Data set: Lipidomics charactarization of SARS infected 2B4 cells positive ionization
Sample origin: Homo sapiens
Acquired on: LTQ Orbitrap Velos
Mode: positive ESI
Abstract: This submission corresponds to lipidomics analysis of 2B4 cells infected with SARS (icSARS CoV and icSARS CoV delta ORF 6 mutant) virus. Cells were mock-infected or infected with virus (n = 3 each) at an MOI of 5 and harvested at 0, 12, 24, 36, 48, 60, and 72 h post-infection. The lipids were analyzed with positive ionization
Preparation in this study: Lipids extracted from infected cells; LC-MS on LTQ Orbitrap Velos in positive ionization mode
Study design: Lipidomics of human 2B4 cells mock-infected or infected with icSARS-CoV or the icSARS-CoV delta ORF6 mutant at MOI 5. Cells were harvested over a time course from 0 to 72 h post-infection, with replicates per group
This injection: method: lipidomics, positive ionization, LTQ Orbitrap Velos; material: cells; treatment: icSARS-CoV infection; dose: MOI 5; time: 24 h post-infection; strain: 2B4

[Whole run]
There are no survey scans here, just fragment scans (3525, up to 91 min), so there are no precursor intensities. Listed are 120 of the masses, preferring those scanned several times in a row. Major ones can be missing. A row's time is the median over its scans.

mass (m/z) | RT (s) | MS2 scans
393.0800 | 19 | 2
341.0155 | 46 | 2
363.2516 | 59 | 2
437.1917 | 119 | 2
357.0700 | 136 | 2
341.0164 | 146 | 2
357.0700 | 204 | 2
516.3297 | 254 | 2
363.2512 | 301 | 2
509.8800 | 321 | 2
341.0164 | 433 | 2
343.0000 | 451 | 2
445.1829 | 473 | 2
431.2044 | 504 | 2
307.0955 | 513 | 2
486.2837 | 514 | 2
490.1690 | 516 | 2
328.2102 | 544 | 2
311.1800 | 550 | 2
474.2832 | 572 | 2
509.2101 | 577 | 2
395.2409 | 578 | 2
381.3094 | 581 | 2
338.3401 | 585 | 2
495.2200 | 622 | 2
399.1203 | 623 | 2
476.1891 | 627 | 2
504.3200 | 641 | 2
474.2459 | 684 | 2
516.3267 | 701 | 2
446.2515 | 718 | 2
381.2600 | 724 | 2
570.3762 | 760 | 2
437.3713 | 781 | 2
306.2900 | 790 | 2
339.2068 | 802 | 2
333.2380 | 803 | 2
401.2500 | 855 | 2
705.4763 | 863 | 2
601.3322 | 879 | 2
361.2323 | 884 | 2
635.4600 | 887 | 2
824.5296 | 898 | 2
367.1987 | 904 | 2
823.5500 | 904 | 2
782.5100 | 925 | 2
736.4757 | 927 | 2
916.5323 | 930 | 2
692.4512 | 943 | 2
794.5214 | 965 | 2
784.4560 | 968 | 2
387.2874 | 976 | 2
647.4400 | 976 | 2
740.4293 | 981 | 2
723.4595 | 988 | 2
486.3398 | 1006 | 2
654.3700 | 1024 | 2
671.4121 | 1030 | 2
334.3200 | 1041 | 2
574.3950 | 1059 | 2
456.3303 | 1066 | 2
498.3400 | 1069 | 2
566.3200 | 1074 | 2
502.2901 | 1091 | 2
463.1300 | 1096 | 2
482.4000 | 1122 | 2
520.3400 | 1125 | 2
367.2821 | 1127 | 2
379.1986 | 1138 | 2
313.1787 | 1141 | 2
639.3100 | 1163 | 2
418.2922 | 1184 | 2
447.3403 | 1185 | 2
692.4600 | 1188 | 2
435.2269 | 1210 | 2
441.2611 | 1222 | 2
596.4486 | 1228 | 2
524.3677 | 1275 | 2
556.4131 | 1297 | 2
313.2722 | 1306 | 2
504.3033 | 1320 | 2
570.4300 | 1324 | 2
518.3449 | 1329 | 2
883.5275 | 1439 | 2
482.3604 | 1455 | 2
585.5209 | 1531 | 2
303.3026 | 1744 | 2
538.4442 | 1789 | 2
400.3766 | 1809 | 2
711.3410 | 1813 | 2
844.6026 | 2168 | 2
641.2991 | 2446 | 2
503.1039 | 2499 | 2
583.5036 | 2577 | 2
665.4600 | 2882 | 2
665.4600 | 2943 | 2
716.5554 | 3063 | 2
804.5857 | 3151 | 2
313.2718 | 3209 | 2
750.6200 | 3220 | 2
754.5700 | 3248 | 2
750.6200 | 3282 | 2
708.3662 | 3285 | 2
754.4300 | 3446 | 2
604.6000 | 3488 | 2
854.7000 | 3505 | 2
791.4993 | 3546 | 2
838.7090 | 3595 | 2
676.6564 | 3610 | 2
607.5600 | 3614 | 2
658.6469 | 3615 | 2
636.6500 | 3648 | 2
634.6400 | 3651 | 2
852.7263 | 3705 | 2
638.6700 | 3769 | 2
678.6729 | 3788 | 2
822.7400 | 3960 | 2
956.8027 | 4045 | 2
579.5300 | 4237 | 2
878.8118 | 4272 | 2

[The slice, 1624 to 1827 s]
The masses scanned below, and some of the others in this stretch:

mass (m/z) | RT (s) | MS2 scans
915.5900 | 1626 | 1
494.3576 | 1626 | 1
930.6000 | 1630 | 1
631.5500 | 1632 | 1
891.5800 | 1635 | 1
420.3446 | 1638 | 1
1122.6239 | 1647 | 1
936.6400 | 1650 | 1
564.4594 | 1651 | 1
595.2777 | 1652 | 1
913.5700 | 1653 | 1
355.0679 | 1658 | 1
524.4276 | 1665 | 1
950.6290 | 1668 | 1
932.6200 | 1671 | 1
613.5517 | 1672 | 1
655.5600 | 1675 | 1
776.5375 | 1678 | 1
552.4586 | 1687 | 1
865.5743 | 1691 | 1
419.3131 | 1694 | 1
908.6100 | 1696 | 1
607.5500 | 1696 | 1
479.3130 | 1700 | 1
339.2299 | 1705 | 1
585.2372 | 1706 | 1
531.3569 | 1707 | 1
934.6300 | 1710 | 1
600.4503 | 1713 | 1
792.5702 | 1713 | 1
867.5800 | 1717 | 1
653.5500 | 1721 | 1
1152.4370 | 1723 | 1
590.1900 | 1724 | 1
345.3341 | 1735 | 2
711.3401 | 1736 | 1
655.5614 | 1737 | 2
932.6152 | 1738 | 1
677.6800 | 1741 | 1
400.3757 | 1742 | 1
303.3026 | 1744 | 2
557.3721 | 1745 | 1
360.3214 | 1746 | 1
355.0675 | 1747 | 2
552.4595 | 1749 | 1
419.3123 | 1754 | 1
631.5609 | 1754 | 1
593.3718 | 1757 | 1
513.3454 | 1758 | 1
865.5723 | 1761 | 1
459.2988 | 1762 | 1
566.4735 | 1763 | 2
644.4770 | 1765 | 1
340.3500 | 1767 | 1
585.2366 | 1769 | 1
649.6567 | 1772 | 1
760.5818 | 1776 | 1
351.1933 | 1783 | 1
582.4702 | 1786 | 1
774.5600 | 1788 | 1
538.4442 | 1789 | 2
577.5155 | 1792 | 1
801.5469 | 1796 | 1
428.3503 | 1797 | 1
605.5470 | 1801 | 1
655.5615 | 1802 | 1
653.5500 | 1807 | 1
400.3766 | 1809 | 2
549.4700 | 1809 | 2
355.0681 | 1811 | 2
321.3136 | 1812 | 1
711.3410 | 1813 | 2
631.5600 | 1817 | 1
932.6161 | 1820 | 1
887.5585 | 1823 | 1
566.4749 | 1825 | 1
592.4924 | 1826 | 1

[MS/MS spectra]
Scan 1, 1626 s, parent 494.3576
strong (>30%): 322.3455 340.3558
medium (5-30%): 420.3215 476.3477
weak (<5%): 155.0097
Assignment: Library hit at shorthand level: LPE O-20:1 | C25H52NO6P | [M+H]+.
Fragment ions: 476.3477: C25H51NO5P+ (loss of H2O); 322.3455: C22H44N+; 155.0097: C3H8O5P+

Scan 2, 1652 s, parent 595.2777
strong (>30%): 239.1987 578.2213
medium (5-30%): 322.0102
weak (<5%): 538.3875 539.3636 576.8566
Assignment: Tentative composition C36H39N2O6+. Some main peaks are unassigned, so the spectrum may be mixed.

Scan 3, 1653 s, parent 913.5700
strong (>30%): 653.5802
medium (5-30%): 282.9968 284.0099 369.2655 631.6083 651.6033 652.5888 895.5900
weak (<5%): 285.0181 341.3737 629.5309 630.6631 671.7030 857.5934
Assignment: Likely formula C47H87O13P ([M+Na]+, ion C47H87NaO13P+). This scan alone may not settle the call.
Fragment ions: 653.5802: C42H78NaO3+; 282.9968: C9H9NaO7P+

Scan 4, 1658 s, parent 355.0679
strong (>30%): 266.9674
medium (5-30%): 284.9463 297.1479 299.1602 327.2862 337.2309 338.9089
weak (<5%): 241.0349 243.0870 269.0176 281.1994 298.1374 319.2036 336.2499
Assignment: Likely siloxane background ion. This scan alone may not settle the call.

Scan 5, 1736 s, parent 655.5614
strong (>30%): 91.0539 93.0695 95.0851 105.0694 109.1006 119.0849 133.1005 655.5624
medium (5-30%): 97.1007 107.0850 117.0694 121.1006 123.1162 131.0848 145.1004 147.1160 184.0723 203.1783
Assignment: Likely formula C43H76O5 ([M+H-H2O]+, ion C43H75O4+). Class: Glycerolipids.
Fragment ions: 655.5624: C43H75O4+ (precursor); 203.1783: C15H23+; 147.1160: C11H15+; 145.1004: C11H13+; 133.1005: C10H13+; 131.0848: C10H11+; 123.1162: C9H15+; 121.1006: C9H13+; 119.0849: C9H11+; 117.0694: C9H9+; 109.1006: C8H13+; 107.0850: C8H11+; 105.0694: C8H9+; 97.1007: C7H13+; 95.0851: C7H11+; 93.0695: C7H9+; 91.0539: C7H7+

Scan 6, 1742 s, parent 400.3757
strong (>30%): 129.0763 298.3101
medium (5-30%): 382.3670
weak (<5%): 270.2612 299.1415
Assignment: Ion formula C24H50NO3+; adduct and structure open.
Fragment ions: 382.3670: C24H48NO2+ (loss of H2O); 298.3101: C19H40NO+

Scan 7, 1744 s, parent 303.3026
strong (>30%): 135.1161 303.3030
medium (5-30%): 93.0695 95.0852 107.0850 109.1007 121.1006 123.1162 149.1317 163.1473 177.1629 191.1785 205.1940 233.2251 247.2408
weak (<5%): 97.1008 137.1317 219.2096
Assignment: Ion formula C22H39+; adduct and structure open.
Structure candidates for C22H38 [M+H]+, most likely first: CCC=CCC=CCC=CCC=CCCCCCCCCC (in silico) (11%); not listed (89%)
Fragment ions: 303.3030: C22H39+ (precursor); 247.2408: C18H31+ (loss of C4H8); 233.2251: C17H29+ (loss of C5H10); 219.2096: C16H27+ (loss of C6H12); 205.1940: C15H25+ (loss of C7H14); 191.1785: C14H23+; 177.1629: C13H21+; 163.1473: C12H19+; 149.1317: C11H17+; 137.1317: C10H17+; 135.1161: C10H15+; 123.1162: C9H15+; 121.1006: C9H13+; 109.1007: C8H13+; 107.0850: C8H11+; 97.1008: C7H13+; 95.0852: C7H11+; 93.0695: C7H9+

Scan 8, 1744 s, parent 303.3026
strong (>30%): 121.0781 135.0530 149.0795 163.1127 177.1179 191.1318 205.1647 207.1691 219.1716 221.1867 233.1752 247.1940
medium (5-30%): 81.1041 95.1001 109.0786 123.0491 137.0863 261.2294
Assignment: Ion formula C22H39+; adduct and structure open. This scan alone may not settle the call. Some main peaks are unassigned, so the spectrum may be mixed.

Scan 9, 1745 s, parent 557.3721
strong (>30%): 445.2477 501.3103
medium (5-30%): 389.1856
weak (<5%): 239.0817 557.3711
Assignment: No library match. Formula candidates: C34H54O4P+, score 0.41. Losses from the precursor: C4H8 to 501.3103.

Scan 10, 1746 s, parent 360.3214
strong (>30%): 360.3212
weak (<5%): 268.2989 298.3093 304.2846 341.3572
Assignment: Tentative composition C22H43NNaO+. This ion alone may not settle the call.

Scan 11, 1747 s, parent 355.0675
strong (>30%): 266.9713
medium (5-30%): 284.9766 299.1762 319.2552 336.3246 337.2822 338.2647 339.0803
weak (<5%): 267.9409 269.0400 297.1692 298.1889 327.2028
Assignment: Likely siloxane background ion. This scan alone may not settle the call.

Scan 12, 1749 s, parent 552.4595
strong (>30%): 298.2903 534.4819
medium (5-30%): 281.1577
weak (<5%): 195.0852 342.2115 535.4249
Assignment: Tentative composition C33H62NO5+. This scan alone may not settle the call.

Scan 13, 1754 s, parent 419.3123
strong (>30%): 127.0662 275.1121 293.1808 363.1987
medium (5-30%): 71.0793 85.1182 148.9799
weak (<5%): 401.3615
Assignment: Tentative composition C26H43O4+. This scan alone may not settle the call. Some main peaks are unassigned, so the spectrum may be mixed.

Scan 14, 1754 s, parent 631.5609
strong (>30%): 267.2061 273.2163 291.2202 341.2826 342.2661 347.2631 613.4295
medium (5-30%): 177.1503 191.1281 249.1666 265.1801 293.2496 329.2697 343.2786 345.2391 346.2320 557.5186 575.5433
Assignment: Tentative composition C41H75O4+. This scan alone may not settle the call. Some main peaks are unassigned, so the spectrum may be mixed.

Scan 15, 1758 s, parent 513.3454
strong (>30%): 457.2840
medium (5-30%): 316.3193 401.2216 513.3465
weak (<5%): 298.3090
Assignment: Tentative composition C32H50O3P+.
Structure candidates for C32H49O3P [M+H]+, most likely first: CC(C)COp1oc2c(C(C)(C)C)cc(C(C)(C)C)cc2c2cc(C(C)(C)C)cc(C(C)(C)C)c2o1 (12%); CCCCOp1oc2c(C(C)(C)C)cc(C(C)(C)C)cc2c2cc(C(C)(C)C)cc(C(C)(C)C)c2o1 (in silico) (8%); CC(C)COp1oc2c(CC(C)C)cc(CC(C)C)cc2c2cc(CC(C)C)cc(CC(C)C)c2o1 (4%); not listed (76%)
Fragment ions: 513.3465: C32H50O3P+ (precursor); 457.2840: C28H42O3P+ (loss of C4H8); 401.2216: C24H34O3P+

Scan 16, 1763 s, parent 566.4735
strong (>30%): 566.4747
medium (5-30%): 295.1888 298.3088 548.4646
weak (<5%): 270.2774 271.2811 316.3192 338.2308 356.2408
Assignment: Level 4: C34H63NO5 | [M+H]+.
Fragment ions: 566.4747: C34H64NO5+ (precursor); 548.4646: C34H62NO4+ (loss of H2O); 356.2408: C19H34NO5+; 338.2308: C19H32NO4+; 298.3088: C19H40NO+; 295.1888: C17H27O4+; 270.2774: C17H36NO+

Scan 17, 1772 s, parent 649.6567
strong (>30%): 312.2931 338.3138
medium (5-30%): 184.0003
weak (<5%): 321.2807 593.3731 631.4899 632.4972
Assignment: Tentative composition C42H85N2O2+. This scan alone may not settle the call. Some main peaks are unassigned, so the spectrum may be mixed.

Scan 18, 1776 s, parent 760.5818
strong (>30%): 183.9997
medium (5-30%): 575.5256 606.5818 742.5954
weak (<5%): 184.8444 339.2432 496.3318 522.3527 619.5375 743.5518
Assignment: Tentative composition C42H83NO8P+. This scan alone may not settle the call.
Fragment ions: 619.5375: C36H76O5P+; 522.3527: C26H53NO7P+; 183.9997: C3H7NO6P+

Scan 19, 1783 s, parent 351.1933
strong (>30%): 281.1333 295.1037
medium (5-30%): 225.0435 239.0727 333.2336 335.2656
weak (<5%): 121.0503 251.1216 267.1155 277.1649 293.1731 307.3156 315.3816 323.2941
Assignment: Ion formula C23H27O3+; adduct and structure open. This scan alone may not settle the call. Some main peaks are unassigned, so the spectrum may be mixed.

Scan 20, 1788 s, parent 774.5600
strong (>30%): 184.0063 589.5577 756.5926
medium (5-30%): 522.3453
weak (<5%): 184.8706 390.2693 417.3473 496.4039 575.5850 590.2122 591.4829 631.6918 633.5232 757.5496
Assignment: Tentative composition C42H81NO9P+. This scan alone may not settle the call.

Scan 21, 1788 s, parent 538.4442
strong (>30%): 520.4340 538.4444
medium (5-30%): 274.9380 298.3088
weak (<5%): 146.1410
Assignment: Ion formula C32H60NO5+; adduct and structure open.
Fragment ions: 538.4444: C32H60NO5+ (precursor); 520.4340: C32H58NO4+ (loss of H2O); 298.3088: C19H40NO+

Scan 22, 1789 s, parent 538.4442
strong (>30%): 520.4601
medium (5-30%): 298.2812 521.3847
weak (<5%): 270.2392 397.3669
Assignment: Tentative composition C32H60NO5+. This scan alone may not settle the call. Some main peaks are unassigned, so the spectrum may be mixed.

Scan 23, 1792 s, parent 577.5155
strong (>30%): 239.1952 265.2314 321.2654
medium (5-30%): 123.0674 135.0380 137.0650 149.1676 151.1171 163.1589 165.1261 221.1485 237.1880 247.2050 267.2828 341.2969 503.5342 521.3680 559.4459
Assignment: Tentative composition C37H69O4+. This scan alone may not settle the call.

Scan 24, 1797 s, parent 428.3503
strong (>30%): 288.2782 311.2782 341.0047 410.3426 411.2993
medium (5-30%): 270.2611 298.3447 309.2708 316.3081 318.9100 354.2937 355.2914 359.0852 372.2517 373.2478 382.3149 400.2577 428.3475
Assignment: Tentative composition C28H46NO2+. This scan alone may not settle the call. Some main peaks are unassigned, so the spectrum may be mixed.

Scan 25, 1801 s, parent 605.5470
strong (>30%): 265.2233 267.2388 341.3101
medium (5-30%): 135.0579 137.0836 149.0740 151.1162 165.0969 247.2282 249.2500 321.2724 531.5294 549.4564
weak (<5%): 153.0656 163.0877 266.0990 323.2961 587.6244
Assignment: Tentative composition C39H73O4+.

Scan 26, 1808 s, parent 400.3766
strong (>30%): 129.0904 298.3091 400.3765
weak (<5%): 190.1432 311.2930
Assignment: Tentative composition C24H50NO3+.
Fragment ions: 400.3765: C24H50NO3+ (precursor); 298.3091: C19H40NO+; 129.0904: C7H13O2+

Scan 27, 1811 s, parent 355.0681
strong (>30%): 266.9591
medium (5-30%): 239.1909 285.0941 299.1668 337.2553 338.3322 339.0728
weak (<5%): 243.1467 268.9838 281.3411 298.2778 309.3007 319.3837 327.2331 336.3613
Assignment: Likely siloxane background ion. This scan alone may not settle the call.

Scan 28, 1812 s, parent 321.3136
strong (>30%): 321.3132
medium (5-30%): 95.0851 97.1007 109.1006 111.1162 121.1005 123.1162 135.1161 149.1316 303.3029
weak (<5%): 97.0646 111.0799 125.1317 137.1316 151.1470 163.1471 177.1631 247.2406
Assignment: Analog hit: Lactobacillic acid | CCCCCCC1CC1CCCCCCCCCC(=O)O | [M+H-H2O]+ | delta +42.0470 | +C3H6. That gives C22H41O+.
Fragment ions: 321.3132: C22H41O+ (precursor); 303.3029: C22H39+ (loss of H2O); 247.2406: C18H31+ (loss of C4H10O); 177.1631: C13H21+; 163.1471: C12H19+; 151.1470: C11H19+; 149.1316: C11H17+; 137.1316: C10H17+; 135.1161: C10H15+; 125.1317: C9H17+; 123.1162: C9H15+; 121.1005: C9H13+; 111.1162: C8H15+; 111.0799: C7H11O+; 109.1006: C8H13+; 97.1007: C7H13+; 97.0646: C6H9O+; 95.0851: C7H11+

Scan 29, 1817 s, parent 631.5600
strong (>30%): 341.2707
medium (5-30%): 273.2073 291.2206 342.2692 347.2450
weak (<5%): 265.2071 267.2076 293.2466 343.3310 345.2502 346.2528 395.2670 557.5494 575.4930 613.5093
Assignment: Tentative composition C41H75O4+. This scan alone may not settle the call.

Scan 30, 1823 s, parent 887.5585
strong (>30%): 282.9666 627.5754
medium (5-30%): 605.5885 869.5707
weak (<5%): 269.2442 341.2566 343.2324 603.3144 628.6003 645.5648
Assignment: Tentative composition C47H84O13P+. This scan alone may not settle the call.

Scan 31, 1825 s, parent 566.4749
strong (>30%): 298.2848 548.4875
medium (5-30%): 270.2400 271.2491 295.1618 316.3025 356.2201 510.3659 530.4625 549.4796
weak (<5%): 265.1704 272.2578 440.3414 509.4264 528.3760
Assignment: Tentative composition C34H64NO5+. This scan alone may not settle the call.

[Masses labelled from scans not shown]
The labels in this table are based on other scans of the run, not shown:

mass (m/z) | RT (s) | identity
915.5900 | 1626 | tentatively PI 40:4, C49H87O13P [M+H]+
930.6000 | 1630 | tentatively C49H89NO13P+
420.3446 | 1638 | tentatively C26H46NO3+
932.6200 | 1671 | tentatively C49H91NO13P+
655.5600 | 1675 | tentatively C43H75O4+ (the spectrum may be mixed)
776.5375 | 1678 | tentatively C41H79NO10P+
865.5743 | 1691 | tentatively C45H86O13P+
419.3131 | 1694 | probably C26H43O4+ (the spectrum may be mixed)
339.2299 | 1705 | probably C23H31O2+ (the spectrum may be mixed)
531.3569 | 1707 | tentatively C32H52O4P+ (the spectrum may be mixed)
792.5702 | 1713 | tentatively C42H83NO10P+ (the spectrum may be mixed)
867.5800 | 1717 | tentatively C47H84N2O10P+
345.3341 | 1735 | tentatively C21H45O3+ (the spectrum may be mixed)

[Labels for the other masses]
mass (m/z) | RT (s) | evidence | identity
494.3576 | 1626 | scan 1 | putatively LPE O-20:1, C25H52NO6P [M+H]+
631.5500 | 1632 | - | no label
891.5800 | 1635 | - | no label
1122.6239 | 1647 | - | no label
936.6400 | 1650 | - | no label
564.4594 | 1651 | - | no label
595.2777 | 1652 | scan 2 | tentatively C36H39N2O6+ (the spectrum may be mixed)
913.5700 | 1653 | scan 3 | probably C47H87O13P [M+Na]+
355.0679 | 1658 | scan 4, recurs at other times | probably a siloxane background ion (perhaps background, or a peak's tail)
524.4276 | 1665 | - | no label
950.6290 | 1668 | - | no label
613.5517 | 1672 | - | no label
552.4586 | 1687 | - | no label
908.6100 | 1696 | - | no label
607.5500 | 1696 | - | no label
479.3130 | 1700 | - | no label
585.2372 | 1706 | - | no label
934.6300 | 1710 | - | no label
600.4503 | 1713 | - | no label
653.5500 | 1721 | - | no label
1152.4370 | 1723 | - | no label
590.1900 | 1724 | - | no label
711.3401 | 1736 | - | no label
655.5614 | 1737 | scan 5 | probably C43H76O5 [M+H-H2O]+
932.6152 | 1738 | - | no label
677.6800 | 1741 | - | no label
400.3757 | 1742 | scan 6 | C24H50NO3+
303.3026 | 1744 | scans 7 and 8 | C22H39+
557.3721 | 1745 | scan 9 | no label
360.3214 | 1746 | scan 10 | tentatively C22H43NNaO+
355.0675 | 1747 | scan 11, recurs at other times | probably a siloxane background ion (perhaps background, or a peak's tail)
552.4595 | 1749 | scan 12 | tentatively C33H62NO5+
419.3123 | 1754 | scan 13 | tentatively C26H43O4+ (the spectrum may be mixed)
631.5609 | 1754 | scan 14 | tentatively C41H75O4+ (the spectrum may be mixed)
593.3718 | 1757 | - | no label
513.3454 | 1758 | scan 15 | tentatively C32H50O3P+
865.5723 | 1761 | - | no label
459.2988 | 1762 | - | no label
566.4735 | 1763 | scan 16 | probably C34H63NO5 [M+H]+
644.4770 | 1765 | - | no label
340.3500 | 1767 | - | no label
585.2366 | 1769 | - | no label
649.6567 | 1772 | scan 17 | tentatively C42H85N2O2+ (the spectrum may be mixed)
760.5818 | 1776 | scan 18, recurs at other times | tentatively C42H83NO8P+ (perhaps background, or a peak's tail)
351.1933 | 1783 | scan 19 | probably C23H27O3+ (the spectrum may be mixed)
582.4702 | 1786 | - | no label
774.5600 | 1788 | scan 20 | tentatively C42H81NO9P+
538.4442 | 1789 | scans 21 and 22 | C32H60NO5+
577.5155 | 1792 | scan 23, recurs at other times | tentatively C37H69O4+ (perhaps background, or a peak's tail)
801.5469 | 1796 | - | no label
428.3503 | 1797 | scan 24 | tentatively C28H46NO2+ (the spectrum may be mixed)
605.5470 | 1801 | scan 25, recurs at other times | tentatively C39H73O4+ (perhaps background, or a peak's tail)
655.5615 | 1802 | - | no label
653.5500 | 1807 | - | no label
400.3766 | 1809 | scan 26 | tentatively C24H50NO3+
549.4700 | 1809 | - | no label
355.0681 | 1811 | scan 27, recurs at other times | probably a siloxane background ion (perhaps background, or a peak's tail)
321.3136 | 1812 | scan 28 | C22H41O+
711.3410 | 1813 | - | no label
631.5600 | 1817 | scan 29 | tentatively C41H75O4+
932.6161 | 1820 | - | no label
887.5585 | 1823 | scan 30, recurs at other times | tentatively C47H84O13P+ (perhaps background, or a peak's tail)
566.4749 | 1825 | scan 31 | tentatively C34H64NO5+
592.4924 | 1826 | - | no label